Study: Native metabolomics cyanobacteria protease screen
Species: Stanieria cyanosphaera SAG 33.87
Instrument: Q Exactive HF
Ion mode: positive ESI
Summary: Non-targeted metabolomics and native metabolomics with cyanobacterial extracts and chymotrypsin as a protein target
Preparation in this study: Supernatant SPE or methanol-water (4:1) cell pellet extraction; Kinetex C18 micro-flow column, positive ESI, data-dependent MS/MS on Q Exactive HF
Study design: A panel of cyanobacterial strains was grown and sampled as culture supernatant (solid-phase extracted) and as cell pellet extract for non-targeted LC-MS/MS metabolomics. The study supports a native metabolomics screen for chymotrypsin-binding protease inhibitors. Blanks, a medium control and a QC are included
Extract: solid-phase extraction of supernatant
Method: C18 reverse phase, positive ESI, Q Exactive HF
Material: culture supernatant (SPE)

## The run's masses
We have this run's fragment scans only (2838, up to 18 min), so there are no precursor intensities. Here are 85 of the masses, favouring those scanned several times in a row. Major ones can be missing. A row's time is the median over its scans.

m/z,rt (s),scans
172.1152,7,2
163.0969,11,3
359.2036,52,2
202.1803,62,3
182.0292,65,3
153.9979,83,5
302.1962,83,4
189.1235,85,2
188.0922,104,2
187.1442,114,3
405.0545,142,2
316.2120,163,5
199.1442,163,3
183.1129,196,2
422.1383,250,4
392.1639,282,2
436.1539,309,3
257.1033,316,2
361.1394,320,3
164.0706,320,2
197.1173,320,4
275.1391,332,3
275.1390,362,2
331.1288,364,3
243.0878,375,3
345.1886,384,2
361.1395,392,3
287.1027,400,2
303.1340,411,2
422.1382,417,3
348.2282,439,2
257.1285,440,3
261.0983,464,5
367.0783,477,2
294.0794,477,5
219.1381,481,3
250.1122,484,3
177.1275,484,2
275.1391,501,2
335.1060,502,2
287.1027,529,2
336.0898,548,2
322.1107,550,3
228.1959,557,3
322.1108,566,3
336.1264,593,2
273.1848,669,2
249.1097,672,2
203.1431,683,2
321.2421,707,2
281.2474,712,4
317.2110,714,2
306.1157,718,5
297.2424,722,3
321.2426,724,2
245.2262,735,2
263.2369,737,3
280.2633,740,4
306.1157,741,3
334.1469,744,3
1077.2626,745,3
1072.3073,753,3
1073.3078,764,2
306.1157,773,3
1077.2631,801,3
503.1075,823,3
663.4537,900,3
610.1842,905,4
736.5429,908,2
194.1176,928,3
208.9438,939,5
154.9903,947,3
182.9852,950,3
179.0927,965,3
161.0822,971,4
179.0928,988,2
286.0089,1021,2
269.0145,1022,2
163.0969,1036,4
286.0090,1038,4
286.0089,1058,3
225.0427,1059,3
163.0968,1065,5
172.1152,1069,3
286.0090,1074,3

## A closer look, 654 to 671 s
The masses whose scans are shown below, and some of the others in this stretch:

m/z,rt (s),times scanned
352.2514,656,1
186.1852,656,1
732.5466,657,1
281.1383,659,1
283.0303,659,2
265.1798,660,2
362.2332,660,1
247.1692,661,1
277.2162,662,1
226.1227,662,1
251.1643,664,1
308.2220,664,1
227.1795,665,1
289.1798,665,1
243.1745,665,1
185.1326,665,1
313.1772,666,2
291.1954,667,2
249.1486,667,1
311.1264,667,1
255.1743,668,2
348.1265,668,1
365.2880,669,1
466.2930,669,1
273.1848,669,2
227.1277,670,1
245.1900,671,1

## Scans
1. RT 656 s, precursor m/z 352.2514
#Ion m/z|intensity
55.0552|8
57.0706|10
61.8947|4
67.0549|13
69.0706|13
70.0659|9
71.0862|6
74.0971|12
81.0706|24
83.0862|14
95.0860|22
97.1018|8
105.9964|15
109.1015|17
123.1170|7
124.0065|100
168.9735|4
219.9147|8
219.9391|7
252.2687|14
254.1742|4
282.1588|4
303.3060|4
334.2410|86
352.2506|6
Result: C17H38NO4S+; most likely C17H37NO4S as [M+H]+. No structure assigned. Class: Organic sulfonic acids and derivatives.

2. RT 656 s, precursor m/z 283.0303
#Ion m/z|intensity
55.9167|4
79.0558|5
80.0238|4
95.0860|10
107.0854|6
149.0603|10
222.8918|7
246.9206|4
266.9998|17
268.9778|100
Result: Reads as inorganic or metal-containing ion. A better scan would help confirm this.

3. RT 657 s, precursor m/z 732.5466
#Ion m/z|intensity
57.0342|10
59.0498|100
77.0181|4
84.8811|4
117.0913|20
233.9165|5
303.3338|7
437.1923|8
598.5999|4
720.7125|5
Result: Tentatively PPG (12), CC(O)COC(C)COC(C)COC(C)COC(C)COC(C)COC(C)COC(C)COC(C)COC(C)COC(C)COC(C)CO (C36H74O13, [M+NH4]+). Class: Organooxygen compounds.
Possible structures for C36H74O13 [M+NH4]+ (probability):
- PPG (12), CC(O)COC(C)COC(C)COC(C)COC(C)COC(C)COC(C)COC(C)COC(C)COC(C)COC(C)COC(C)CO 58%
- none of these 42%

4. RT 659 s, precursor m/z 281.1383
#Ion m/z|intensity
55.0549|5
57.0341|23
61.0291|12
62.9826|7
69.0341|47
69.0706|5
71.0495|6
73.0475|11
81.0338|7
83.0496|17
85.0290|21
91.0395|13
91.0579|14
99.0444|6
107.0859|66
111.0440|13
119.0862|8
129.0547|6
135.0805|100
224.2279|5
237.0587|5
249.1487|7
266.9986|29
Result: Ion formula C15H21O5+; adduct and structure open.
Possible structures (probability):
- Cc1ccc(C2OC(CO)C(O)C(C(O)CO)O2)cc1C as [M+H-H2O]+ 8%
- Cc1ccc(C2OCC3OCC(O)C(O)C3O2)cc1C as [M+H]+ (in silico) 4%
- none of these 88%

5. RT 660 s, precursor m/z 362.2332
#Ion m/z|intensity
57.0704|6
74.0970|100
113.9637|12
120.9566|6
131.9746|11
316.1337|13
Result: Small ions: 74.0970 C4H12N+, 57.0704 C4H9+. Ranked ion formulas (unconfirmed): C21H32NO4+, score 0.48.

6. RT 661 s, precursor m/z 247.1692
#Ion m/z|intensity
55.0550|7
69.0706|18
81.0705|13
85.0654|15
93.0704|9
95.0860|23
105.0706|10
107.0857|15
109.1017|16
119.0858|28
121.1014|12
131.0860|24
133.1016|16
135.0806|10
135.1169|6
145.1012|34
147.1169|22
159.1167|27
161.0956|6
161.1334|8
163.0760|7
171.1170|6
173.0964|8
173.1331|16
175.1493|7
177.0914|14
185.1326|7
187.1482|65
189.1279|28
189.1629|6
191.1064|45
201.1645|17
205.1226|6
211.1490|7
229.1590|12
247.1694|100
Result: Ion formula C16H23O2+; adduct and structure open.

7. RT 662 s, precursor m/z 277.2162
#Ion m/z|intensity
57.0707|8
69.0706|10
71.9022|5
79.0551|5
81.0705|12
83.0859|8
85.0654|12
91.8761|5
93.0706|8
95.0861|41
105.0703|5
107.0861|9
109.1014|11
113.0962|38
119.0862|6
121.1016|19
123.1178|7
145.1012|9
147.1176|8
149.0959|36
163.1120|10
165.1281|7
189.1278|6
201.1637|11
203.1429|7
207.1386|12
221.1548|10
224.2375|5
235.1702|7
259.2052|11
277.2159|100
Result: Ion formula C18H29O2+; adduct and structure open.

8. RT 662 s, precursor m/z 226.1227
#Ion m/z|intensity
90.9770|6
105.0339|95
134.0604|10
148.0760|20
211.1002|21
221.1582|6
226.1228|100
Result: Precursor loses C6H6 to 148.0760. [M+H]+ of C15H15NO, probably [4-(dimethylamino)phenyl]-phenylmethanone, CN(C)c1ccc(C(=O)c2ccccc2)cc1. Class: Benzene and substituted derivatives.
Possible structures for C15H15NO [M+H]+ (probability):
- [4-(dimethylamino)phenyl]-phenylmethanone, CN(C)c1ccc(C(=O)c2ccccc2)cc1 71%
- none of these 29%

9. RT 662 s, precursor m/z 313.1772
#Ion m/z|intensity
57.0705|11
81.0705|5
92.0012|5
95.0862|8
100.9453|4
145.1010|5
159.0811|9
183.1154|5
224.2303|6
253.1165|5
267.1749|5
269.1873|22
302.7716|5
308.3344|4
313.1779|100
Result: Precursor loses CO2 to 269.1873. Ion formula probably C18H26NaO3+.

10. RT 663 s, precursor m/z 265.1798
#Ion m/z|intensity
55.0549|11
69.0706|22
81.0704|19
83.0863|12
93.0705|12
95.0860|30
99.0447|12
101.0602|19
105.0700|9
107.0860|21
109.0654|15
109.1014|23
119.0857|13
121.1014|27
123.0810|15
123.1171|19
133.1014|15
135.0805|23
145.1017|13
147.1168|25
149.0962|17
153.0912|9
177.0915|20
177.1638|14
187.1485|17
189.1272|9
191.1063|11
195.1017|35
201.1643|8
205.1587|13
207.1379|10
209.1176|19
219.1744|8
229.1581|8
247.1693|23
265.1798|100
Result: Ion formula C16H25O3+; adduct and structure open.

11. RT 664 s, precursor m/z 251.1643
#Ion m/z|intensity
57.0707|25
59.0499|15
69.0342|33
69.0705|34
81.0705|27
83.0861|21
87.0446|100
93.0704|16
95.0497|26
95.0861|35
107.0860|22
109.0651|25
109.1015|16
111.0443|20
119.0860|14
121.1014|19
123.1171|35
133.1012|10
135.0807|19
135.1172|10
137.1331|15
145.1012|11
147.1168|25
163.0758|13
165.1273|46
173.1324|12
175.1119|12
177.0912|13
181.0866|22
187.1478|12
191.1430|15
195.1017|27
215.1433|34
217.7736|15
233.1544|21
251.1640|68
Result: Ion formula C15H23O3+; adduct and structure open.

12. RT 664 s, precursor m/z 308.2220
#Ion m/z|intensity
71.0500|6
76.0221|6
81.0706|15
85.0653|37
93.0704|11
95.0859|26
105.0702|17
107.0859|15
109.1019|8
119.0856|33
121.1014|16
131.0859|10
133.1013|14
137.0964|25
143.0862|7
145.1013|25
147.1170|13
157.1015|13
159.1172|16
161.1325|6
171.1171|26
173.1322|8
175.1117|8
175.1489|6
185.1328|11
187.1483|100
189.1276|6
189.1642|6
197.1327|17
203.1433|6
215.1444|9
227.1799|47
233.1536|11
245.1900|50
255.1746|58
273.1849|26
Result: C18H30NO3+; most likely C18H26O3 as [M+NH4]+. No structure assigned.

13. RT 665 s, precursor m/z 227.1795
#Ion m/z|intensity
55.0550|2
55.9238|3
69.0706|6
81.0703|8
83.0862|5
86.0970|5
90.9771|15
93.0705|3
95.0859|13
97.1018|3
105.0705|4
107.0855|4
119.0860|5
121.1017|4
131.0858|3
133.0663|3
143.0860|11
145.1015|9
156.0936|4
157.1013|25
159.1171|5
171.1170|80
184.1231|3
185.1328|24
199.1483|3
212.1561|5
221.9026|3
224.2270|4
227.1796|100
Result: Ion formula C17H23+; adduct and structure open.
Possible structures for C17H24O [M+H-H2O]+ (probability):
- Cc1ccc2c(c1)CCC(C)(O)CCC1(C)CC21 9%
- 1,1,4a,6-tetramethyl-3,4,9,9a-tetrahydro-2H-fluoren-9-ol, Cc1ccc2c(c1)C1(C)CCCC(C)(C)C1C2O 6%
- CC1(C)CCC(C)(C)c2cc3c(cc21)CCC3O 5%
- none of these 80%

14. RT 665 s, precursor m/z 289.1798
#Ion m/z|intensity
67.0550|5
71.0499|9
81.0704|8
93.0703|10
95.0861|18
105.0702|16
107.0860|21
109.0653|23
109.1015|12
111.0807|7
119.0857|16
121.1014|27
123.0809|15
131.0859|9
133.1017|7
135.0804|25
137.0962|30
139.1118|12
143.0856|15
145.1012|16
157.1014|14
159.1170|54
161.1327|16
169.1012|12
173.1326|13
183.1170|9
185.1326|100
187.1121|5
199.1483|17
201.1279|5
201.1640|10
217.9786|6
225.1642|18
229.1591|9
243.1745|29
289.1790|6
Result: Ion formula C18H25O3+; adduct and structure open.

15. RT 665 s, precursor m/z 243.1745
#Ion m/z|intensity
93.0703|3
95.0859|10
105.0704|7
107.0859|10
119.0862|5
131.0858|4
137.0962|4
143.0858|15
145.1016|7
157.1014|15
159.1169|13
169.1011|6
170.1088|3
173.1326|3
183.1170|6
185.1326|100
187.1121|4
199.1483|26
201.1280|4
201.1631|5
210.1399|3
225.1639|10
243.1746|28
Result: Ion formula C17H23O+; adduct and structure open. Possibly formed in the source.

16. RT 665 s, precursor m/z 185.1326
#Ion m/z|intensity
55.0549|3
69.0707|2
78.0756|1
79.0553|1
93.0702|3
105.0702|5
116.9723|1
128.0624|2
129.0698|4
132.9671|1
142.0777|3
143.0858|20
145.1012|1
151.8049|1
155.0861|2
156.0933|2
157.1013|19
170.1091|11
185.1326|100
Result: Ion formula C14H17+; adduct and structure open.

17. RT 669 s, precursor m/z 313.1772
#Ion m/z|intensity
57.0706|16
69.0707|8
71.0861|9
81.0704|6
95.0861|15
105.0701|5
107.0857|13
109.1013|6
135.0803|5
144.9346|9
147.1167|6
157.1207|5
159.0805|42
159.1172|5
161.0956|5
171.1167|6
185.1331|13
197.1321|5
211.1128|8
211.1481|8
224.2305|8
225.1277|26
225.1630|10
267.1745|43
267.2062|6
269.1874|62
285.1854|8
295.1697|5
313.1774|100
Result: Appears at about the same time as scan 12, and the two masses fit one molecule, C18H26O3, as [M+NH4]+ there and [M+Na]+ here. So this ion is probably C18H26NaO3+.

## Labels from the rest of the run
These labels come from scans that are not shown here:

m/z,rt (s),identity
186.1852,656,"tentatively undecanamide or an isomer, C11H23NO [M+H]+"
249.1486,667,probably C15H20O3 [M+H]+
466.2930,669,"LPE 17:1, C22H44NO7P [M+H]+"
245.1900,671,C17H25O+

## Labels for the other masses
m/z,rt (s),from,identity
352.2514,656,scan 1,probably C17H37NO4S [M+H]+
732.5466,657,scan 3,"tentatively PPG (12), C36H74O13 [M+NH4]+, usually a lab contaminant"
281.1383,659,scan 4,C15H21O5+
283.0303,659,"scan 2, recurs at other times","probably an inorganic or metal-containing ion (perhaps background, or a peak's tail)"
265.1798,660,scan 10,C16H25O3+
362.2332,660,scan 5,unlabelled
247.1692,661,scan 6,C16H23O2+
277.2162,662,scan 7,C18H29O2+
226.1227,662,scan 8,"likely [4-(dimethylamino)phenyl]-phenylmethanone, C15H15NO [M+H]+, usually a lab contaminant"
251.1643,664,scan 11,C15H23O3+
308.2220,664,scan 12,probably C18H26O3 [M+NH4]+
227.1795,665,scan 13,C17H23+
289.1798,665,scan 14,C18H25O3+
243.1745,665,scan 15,C17H23O+
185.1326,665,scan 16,C14H17+
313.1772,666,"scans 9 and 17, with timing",probably [M+Na]+ of the molecule that gives 308.2220 (C18H26O3)
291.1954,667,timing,probably [M+H]+ of the molecule that gives 308.2220 (C18H26O3)
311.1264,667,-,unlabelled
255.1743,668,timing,probably [M+H-2H2O]+ of the molecule that gives 308.2220 (C18H26O3)
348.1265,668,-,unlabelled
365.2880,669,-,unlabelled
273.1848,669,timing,probably [M+H-H2O]+ of the molecule that gives 308.2220 (C18H26O3)
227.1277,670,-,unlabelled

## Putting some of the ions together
- At 664 s, 5 masses probably come from one molecule, C18H26O3: 308.2220 [M+NH4]+, 291.1954 [M+H]+, 313.1772 [M+Na]+, 273.1848 [M+H-H2O]+ and 255.1743 [M+H-2H2O]+.